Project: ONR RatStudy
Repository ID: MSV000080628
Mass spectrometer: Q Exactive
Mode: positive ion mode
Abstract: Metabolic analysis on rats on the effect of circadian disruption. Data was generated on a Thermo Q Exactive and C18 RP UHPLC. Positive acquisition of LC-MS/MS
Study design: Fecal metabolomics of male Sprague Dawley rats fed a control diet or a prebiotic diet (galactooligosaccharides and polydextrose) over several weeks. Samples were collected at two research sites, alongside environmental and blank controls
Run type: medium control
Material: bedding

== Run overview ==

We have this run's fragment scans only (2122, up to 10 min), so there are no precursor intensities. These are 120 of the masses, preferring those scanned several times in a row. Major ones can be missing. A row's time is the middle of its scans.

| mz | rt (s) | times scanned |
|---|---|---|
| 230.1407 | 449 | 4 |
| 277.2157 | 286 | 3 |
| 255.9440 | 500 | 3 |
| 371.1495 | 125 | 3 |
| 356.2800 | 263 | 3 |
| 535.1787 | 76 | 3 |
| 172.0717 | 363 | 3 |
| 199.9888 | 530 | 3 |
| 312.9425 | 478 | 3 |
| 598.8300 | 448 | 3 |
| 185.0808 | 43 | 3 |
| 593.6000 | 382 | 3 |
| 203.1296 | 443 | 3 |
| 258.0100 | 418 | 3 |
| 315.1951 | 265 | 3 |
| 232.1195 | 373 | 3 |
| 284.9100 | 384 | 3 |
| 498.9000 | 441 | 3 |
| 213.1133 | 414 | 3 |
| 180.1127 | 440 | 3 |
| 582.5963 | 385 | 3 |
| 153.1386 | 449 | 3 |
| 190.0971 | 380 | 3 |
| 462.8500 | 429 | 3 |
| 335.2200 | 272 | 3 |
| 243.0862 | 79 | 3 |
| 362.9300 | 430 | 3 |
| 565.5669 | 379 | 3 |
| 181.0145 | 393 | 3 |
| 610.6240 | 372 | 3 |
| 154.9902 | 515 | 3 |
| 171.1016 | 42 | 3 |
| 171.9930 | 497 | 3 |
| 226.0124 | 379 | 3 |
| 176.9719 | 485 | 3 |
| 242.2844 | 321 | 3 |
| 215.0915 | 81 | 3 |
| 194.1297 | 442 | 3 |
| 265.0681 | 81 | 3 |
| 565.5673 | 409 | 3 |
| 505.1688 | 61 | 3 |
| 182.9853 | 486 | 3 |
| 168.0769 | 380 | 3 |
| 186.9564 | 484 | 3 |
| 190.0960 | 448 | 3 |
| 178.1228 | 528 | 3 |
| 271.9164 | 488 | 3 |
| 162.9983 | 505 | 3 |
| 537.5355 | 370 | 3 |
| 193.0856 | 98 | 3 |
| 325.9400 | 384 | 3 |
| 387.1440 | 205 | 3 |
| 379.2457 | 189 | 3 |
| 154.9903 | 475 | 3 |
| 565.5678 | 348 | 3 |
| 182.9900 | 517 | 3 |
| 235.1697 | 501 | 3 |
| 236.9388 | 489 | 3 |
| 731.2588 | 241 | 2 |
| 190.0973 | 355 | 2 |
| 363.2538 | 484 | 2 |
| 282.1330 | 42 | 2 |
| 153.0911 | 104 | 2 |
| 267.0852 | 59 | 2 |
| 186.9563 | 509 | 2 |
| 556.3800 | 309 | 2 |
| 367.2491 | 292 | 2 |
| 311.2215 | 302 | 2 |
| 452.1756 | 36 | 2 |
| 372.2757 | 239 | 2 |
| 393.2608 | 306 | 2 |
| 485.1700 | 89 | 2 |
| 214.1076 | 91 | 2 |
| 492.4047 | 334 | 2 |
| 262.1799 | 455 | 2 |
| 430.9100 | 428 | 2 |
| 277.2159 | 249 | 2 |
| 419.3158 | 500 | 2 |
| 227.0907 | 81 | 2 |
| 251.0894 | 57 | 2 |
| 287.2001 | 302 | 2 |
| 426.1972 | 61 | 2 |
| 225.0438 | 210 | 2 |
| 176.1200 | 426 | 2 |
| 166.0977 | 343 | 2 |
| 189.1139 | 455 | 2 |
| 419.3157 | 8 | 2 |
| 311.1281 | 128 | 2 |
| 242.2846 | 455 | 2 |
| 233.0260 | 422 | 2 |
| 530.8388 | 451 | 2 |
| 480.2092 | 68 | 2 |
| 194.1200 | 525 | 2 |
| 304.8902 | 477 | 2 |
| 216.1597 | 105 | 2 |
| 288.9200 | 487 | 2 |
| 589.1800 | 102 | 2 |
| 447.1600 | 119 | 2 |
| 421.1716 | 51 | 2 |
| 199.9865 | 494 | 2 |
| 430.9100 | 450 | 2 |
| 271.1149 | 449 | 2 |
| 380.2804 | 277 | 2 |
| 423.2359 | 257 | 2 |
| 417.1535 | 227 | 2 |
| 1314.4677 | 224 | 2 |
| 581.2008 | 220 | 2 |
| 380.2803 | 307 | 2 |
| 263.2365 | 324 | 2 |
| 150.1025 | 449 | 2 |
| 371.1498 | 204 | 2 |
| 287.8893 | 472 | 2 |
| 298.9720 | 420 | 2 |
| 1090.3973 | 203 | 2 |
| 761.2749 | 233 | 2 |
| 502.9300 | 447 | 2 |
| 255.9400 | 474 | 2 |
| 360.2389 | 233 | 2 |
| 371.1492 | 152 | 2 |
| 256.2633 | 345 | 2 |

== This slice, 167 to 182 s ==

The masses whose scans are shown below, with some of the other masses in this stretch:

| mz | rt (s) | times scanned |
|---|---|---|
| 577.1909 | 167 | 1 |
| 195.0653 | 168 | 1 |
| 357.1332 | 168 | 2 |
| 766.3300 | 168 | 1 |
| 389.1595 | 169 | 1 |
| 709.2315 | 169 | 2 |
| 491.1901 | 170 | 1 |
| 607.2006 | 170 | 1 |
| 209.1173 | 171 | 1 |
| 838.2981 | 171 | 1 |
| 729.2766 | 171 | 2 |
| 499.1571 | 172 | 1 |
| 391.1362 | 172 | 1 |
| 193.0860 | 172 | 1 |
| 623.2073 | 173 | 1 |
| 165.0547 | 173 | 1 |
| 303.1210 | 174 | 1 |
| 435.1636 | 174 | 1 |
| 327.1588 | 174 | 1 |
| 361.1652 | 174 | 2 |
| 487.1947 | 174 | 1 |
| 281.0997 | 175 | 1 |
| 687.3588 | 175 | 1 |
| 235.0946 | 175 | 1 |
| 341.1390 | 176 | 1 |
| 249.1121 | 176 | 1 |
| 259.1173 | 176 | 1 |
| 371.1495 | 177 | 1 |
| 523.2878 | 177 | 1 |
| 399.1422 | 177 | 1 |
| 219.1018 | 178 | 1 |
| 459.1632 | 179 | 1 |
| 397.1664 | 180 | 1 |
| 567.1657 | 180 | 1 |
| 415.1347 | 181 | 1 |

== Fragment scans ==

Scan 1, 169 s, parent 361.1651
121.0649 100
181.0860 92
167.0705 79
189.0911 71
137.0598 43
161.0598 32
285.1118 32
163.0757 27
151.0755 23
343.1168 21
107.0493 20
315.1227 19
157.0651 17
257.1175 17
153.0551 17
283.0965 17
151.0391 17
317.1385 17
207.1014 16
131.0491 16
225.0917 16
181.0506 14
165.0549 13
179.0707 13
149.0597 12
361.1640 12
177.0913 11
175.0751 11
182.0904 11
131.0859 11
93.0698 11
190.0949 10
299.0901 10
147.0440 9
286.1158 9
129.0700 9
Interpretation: The ion is C20H25O6+. (p = 1.00).
Annotated peaks:
  m/z 361.1640 C20H25O6+ (precursor)
  m/z 317.1385 C18H21O5+
  m/z 315.1227 C18H19O5+
  m/z 299.0901 C17H15O5+
  m/z 285.1118 C17H17O4+
  m/z 283.0965 C17H15O4+
  m/z 257.1175 C16H17O3+
  m/z 225.0917 C15H13O2+
  m/z 207.1014 C12H15O3+
  m/z 189.0911 C12H13O2+
  m/z 181.0860 C10H13O3+
  m/z 181.0506 C9H9O4+
  m/z 179.0707 C10H11O3+
  m/z 177.0913 C11H13O2+
  m/z 175.0751 C11H11O2+
  m/z 167.0705 C9H11O3+
  m/z 165.0549 C9H9O3+
  m/z 163.0757 C10H11O2+
  m/z 161.0598 C10H9O2+
  m/z 157.0651 C11H9O+
  m/z 153.0551 C8H9O3+
  m/z 151.0755 C9H11O2+
  m/z 151.0391 C8H7O3+
  m/z 149.0597 C9H9O2+
  m/z 147.0440 C9H7O2+
  m/z 137.0598 C8H9O2+
  m/z 131.0859 C10H11+
  m/z 131.0491 C9H7O+
  m/z 129.0700 C10H9+
  m/z 121.0649 C8H9O+
  m/z 107.0493 C7H7O+
  m/z 93.0698 C7H9+

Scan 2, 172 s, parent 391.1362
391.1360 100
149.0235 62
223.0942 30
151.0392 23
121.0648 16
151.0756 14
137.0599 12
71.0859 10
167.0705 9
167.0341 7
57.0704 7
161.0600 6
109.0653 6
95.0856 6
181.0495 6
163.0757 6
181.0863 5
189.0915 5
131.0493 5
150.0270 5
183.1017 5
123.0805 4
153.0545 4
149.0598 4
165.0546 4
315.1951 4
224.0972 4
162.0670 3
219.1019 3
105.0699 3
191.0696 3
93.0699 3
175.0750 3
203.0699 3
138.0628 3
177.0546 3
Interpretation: C18H24NaO8+; most likely C18H24O8 as [M+Na]+. No structure assigned. (p = 0.97).
Annotated peaks:
  m/z 391.1360 C18H24NaO8+ (precursor)
  m/z 223.0942 C10H16NaO4+
  m/z 219.1019 C13H15O3+
  m/z 203.0699 C12H11O3+
  m/z 191.0696 C11H11O3+
  m/z 189.0915 C12H13O2+
  m/z 183.1017 C10H15O3+
  m/z 181.0863 C10H13O3+
  m/z 181.0495 C9H9O4+
  m/z 177.0546 C10H9O3+
  m/z 175.0750 C11H11O2+
  m/z 167.0705 C9H11O3+
  m/z 167.0341 C8H7O4+
  m/z 165.0546 C9H9O3+
  m/z 163.0757 C10H11O2+
  m/z 161.0600 C10H9O2+
  m/z 153.0545 C8H9O3+
  m/z 151.0756 C9H11O2+
  m/z 151.0392 C8H7O3+
  m/z 149.0598 C9H9O2+
  m/z 149.0235 C8H5O3+
  m/z 137.0599 C8H9O2+
  m/z 131.0493 C9H7O+
  m/z 123.0805 C8H11O+
  m/z 121.0648 C8H9O+
  m/z 109.0653 C7H9O+
  m/z 105.0699 C8H9+
  m/z 95.0856 C7H11+
  m/z 93.0699 C7H9+
  m/z 71.0859 C5H11+
  m/z 57.0704 C4H9+

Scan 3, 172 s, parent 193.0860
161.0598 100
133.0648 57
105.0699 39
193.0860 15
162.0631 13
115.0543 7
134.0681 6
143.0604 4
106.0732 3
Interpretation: The ion is C11H13O3+. (p = 1.00). Likely class: Phenols.
Annotated peaks:
  m/z 193.0860 C11H13O3+ (precursor)
  m/z 161.0598 C10H9O2+
  m/z 133.0648 C9H9O+
  m/z 115.0543 C9H7+
  m/z 105.0699 C8H9+

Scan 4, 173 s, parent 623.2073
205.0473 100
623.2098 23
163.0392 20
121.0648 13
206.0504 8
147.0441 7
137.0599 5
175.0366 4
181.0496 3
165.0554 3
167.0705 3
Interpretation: C31H36NaO12+; most likely C31H36O12 as [M+Na]+. No structure assigned. (p = 0.86).
Annotated peaks:
  m/z 623.2098 C31H36NaO12+ (precursor)
  m/z 205.0473 C9H10NaO4+
  m/z 175.0366 C8H8NaO3+
  m/z 163.0392 C9H7O3+
  m/z 147.0441 C9H7O2+
  m/z 137.0599 C8H9O2+
  m/z 121.0648 C8H9O+

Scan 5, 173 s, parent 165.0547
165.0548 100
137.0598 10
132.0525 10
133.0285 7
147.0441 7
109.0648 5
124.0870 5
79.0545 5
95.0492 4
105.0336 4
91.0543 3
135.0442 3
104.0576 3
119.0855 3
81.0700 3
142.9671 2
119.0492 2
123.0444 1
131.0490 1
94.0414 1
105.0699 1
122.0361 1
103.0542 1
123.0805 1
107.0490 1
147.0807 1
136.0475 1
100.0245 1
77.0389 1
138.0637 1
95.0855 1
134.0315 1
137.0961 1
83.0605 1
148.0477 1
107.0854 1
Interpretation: The ion is C9H9O3+. (p = 1.00).
Annotated peaks:
  m/z 165.0548 C9H9O3+ (precursor)
  m/z 147.0441 C9H7O2+
  m/z 137.0598 C8H9O2+
  m/z 135.0442 C8H7O2+
  m/z 133.0285 C8H5O2+
  m/z 123.0444 C7H7O2+
  m/z 122.0361 C7H6O2+•
  m/z 119.0492 C8H7O+
  m/z 109.0648 C7H9O+
  m/z 107.0490 C7H7O+
  m/z 105.0336 C7H5O+
  m/z 103.0542 C8H7+
  m/z 95.0492 C6H7O+
  m/z 94.0414 C6H6O+•
  m/z 91.0543 C7H7+
  m/z 81.0700 C6H9+
  m/z 79.0545 C6H7+
  m/z 77.0389 C6H5+

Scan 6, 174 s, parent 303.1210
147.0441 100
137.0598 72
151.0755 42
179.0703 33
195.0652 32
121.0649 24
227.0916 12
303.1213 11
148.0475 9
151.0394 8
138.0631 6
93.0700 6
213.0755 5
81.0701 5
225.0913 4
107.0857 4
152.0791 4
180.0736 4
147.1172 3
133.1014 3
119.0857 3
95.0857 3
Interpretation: C17H19O5+; most likely C17H18O5 as [M+H]+. No structure assigned. (p = 0.89).
Candidates for C17H18O5 [M+H]+, with the chance of each:
  1,2-bis(4-hydroxy-3-methoxyphenyl)propan-1-one, COc1cc(C(=O)C(C)c2ccc(O)c(OC)c2)ccc1O: 17%
  2-methoxy-5-[1-(6-methoxy-1,3-benzodioxol-5-yl)ethyl]phenol, COc1ccc(C(C)c2cc3c(cc2OC)OCO3)cc1O: 5%
  not listed: 78%
Annotated peaks:
  m/z 303.1213 C17H19O5+ (precursor)
  m/z 227.0916 C11H15O5+
  m/z 225.0913 C15H13O2+
  m/z 213.0755 C10H13O5+
  m/z 195.0652 C10H11O4+
  m/z 179.0703 C10H11O3+
  m/z 151.0755 C9H11O2+
  m/z 151.0394 C8H7O3+
  m/z 147.0441 C9H7O2+
  m/z 137.0598 C8H9O2+
  m/z 121.0649 C8H9O+
  m/z 107.0857 C8H11+
  m/z 93.0700 C7H9+
  m/z 81.0701 C6H9+

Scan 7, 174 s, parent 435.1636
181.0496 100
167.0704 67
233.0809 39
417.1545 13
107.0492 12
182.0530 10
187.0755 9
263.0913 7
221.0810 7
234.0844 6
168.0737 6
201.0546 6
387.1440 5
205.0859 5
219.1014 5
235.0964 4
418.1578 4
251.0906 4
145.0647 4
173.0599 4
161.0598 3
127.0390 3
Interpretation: C22H27O9+; most likely C22H26O9 as [M+H]+. No structure assigned. (p = 0.99). Likely class: Furanoid lignans.
Candidates for C22H26O9 [M+H]+, with the chance of each:
  Ciwujiatone, COc1cc(C(=O)C2COC(c3cc(OC)c(O)c(OC)c3)C2CO)cc(OC)c1O: 45%
  COc1cc(C2OCC3C2COC3(O)c2cc(OC)c(O)c(OC)c2)cc(OC)c1O (in silico): 3%
  not listed: 52%
Annotated peaks:
  m/z 417.1545 C22H25O8+
  m/z 387.1440 C21H23O7+
  m/z 263.0913 C14H15O5+
  m/z 235.0964 C13H15O4+
  m/z 233.0809 C13H13O4+
  m/z 221.0810 C12H13O4+
  m/z 219.1014 C13H15O3+
  m/z 205.0859 C12H13O3+
  m/z 201.0546 C12H9O3+
  m/z 187.0755 C12H11O2+
  m/z 181.0496 C9H9O4+
  m/z 167.0704 C9H11O3+
  m/z 107.0492 C7H7O+

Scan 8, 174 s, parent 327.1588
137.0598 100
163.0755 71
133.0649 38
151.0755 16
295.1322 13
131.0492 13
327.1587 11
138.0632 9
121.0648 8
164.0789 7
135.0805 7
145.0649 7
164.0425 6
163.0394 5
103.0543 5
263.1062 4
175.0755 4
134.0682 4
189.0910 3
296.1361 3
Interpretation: The ion is C20H23O4+. (p = 1.00).
Annotated peaks:
  m/z 327.1587 C20H23O4+ (precursor)
  m/z 295.1322 C19H19O3+
  m/z 263.1062 C18H15O2+
  m/z 175.0755 C11H11O2+
  m/z 163.0755 C10H11O2+
  m/z 163.0394 C9H7O3+
  m/z 151.0755 C9H11O2+
  m/z 145.0649 C10H9O+
  m/z 137.0598 C8H9O2+
  m/z 135.0805 C9H11O+
  m/z 133.0649 C9H9O+
  m/z 131.0492 C9H7O+
  m/z 121.0648 C8H9O+
  m/z 103.0543 C8H7+

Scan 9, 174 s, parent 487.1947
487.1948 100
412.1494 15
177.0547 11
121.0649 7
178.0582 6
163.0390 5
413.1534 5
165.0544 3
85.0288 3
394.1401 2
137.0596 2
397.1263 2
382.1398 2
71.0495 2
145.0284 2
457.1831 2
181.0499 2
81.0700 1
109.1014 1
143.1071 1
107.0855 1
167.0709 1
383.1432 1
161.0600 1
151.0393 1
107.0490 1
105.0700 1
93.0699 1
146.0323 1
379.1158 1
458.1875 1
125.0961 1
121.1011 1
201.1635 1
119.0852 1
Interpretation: Neutral losses: CH2O to 457.1831. Small ions: 143.1071 C8H15O2+, 109.1014 C8H13+, 107.0855 C8H11+, 85.0288 C4H5O2+, 81.0700 C6H9+, 71.0495 C4H7O+. Formula: undetermined. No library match.

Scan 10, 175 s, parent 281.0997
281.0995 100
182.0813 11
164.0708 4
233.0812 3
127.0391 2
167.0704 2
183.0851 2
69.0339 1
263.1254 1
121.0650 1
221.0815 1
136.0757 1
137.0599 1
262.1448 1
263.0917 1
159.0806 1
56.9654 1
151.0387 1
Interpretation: Best ion formula, uncertain: C12H18NaO6+. Another ion of the same compound would help confirm this.

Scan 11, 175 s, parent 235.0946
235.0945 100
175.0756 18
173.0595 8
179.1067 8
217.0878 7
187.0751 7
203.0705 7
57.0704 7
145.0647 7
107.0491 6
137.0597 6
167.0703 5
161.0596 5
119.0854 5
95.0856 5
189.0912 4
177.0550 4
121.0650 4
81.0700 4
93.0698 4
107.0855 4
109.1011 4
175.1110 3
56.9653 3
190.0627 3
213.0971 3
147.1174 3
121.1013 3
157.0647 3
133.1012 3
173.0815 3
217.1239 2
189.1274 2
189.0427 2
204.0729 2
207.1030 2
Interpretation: Best ion formula, uncertain: C11H16NaO4+. Another ion of the same compound would help confirm this. (p = 0.84).
Annotated peaks:
  m/z 235.0945 C11H16NaO4+ (precursor)
  m/z 175.0756 C11H11O2+
  m/z 173.0815 C8H13O4+
  m/z 167.0703 C9H11O3+
  m/z 161.0596 C10H9O2+
  m/z 157.0647 C11H9O+
  m/z 145.0647 C10H9O+
  m/z 137.0597 C8H9O2+
  m/z 133.1012 C10H13+
  m/z 121.1013 C9H13+
  m/z 121.0650 C8H9O+
  m/z 119.0854 C9H11+
  m/z 109.1011 C8H13+
  m/z 107.0855 C8H11+
  m/z 107.0491 C7H7O+
  m/z 95.0856 C7H11+
  m/z 93.0698 C7H9+
  m/z 81.0700 C6H9+
  m/z 57.0704 C4H9+

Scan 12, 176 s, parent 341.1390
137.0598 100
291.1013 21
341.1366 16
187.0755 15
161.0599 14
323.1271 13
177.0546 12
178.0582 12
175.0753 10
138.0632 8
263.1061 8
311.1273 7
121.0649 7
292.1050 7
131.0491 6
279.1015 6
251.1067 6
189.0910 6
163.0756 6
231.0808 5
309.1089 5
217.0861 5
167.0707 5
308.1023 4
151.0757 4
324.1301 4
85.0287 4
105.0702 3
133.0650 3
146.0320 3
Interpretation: The ion is C20H21O5+. (p = 1.00).
Annotated peaks:
  m/z 341.1366 C20H21O5+ (precursor)
  m/z 323.1271 C20H19O4+
  m/z 311.1273 C19H19O4+
  m/z 291.1013 C19H15O3+
  m/z 279.1015 C18H15O3+
  m/z 263.1061 C18H15O2+
  m/z 251.1067 C17H15O2+
  m/z 231.0808 C17H11O+
  m/z 217.0861 C13H13O3+
  m/z 189.0910 C12H13O2+
  m/z 187.0755 C12H11O2+
  m/z 177.0546 C10H9O3+
  m/z 175.0753 C11H11O2+
  m/z 167.0707 C9H11O3+
  m/z 163.0756 C10H11O2+
  m/z 161.0599 C10H9O2+
  m/z 137.0598 C8H9O2+
  m/z 131.0491 C9H7O+
  m/z 121.0649 C8H9O+

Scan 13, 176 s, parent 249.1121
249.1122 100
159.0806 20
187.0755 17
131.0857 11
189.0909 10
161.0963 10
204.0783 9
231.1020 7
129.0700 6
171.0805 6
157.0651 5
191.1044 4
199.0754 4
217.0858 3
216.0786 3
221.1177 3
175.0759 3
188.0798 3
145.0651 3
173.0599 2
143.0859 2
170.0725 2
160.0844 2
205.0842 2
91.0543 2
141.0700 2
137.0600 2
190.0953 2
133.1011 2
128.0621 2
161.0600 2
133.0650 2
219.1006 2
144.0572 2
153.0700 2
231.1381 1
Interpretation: The ion is C14H17O4+. (p = 1.00).
Annotated peaks:
  m/z 249.1122 C14H17O4+ (precursor)
  m/z 231.1020 C14H15O3+
  m/z 221.1177 C13H17O3+
  m/z 219.1006 C13H15O3+
  m/z 217.0858 C13H13O3+
  m/z 216.0786 C13H12O3+•
  m/z 204.0783 C12H12O3+•
  m/z 199.0754 C13H11O2+
  m/z 189.0909 C12H13O2+
  m/z 187.0755 C12H11O2+
  m/z 175.0759 C11H11O2+
  m/z 173.0599 C11H9O2+
  m/z 171.0805 C12H11O+
  m/z 170.0725 C12H10O+•
  m/z 161.0963 C11H13O+
  m/z 161.0600 C10H9O2+
  m/z 159.0806 C11H11O+
  m/z 157.0651 C11H9O+
  m/z 153.0700 C12H9+
  m/z 145.0651 C10H9O+
  m/z 143.0859 C11H11+
  m/z 141.0700 C11H9+
  m/z 137.0600 C8H9O2+
  m/z 133.1011 C10H13+
  m/z 133.0650 C9H9O+
  m/z 131.0857 C10H11+
  m/z 129.0700 C10H9+
  m/z 91.0543 C7H7+

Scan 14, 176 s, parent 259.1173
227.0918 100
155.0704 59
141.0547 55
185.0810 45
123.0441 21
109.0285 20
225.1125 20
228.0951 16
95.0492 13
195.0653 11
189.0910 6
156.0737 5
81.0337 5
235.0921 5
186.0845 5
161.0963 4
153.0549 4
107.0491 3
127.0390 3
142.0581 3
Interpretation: The ion is C12H19O6+. (p = 1.00).
Annotated peaks:
  m/z 227.0918 C11H15O5+
  m/z 195.0653 C10H11O4+
  m/z 185.0810 C9H13O4+
  m/z 161.0963 C11H13O+
  m/z 155.0704 C8H11O3+
  m/z 153.0549 C8H9O3+
  m/z 141.0547 C7H9O3+
  m/z 123.0441 C7H7O2+
  m/z 109.0285 C6H5O2+
  m/z 95.0492 C6H7O+
  m/z 81.0337 C5H5O+

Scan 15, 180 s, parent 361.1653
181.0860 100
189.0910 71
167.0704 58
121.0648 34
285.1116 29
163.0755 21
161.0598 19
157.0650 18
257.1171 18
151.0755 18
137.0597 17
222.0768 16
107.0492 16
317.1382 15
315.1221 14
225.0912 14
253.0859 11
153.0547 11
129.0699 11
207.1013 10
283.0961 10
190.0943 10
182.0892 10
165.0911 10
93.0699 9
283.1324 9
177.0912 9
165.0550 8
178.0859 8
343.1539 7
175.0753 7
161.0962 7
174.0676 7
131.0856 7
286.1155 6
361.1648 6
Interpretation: The ion is C20H25O6+. (p = 1.00).
Annotated peaks:
  m/z 361.1648 C20H25O6+ (precursor)
  m/z 343.1539 C20H23O5+
  m/z 317.1382 C18H21O5+
  m/z 315.1221 C18H19O5+
  m/z 285.1116 C17H17O4+
  m/z 283.1324 C18H19O3+
  m/z 283.0961 C17H15O4+
  m/z 257.1171 C16H17O3+
  m/z 225.0912 C15H13O2+
  m/z 207.1013 C12H15O3+
  m/z 189.0910 C12H13O2+
  m/z 181.0860 C10H13O3+
  m/z 177.0912 C11H13O2+
  m/z 175.0753 C11H11O2+
  m/z 167.0704 C9H11O3+
  m/z 165.0911 C10H13O2+
  m/z 165.0550 C9H9O3+
  m/z 163.0755 C10H11O2+
  m/z 161.0962 C11H13O+
  m/z 161.0598 C10H9O2+
  m/z 157.0650 C11H9O+
  m/z 153.0547 C8H9O3+
  m/z 151.0755 C9H11O2+
  m/z 137.0597 C8H9O2+
  m/z 131.0856 C10H11+
  m/z 129.0699 C10H9+
  m/z 121.0648 C8H9O+
  m/z 107.0492 C7H7O+
  m/z 93.0699 C7H9+

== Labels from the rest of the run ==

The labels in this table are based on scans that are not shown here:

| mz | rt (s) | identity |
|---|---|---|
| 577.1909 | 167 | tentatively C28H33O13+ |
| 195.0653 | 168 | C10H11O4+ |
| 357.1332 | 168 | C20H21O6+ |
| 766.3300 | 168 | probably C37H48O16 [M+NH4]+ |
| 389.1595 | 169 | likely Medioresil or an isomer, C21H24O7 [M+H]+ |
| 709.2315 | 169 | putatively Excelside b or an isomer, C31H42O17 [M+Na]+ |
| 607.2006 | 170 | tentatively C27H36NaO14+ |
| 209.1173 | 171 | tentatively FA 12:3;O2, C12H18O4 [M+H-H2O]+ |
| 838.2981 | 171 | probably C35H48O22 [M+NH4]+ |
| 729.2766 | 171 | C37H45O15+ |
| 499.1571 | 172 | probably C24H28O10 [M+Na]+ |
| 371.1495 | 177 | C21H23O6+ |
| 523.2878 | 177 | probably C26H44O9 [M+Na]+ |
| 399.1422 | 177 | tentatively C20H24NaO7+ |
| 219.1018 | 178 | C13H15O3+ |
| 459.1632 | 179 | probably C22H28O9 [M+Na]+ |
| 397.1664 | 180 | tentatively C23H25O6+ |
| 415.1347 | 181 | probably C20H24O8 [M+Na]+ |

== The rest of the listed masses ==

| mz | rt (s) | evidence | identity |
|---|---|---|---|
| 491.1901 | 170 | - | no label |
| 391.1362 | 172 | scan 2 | probably C18H24O8 [M+Na]+ |
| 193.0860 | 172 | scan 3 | C11H13O3+ |
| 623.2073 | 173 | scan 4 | probably C31H36O12 [M+Na]+ |
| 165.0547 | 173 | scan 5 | C9H9O3+ |
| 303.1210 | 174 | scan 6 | probably C17H18O5 [M+H]+ |
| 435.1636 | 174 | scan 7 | probably C22H26O9 [M+H]+ |
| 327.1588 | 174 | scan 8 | C20H23O4+ |
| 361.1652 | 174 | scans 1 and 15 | C20H25O6+ |
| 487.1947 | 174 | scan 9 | no label |
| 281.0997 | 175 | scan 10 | tentatively C12H18NaO6+ |
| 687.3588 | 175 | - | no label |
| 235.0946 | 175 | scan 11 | tentatively C11H16NaO4+ |
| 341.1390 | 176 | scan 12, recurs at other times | C20H21O5+ (perhaps background, or a peak's tail) |
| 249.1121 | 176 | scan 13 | C14H17O4+ |
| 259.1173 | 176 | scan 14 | C12H19O6+ |
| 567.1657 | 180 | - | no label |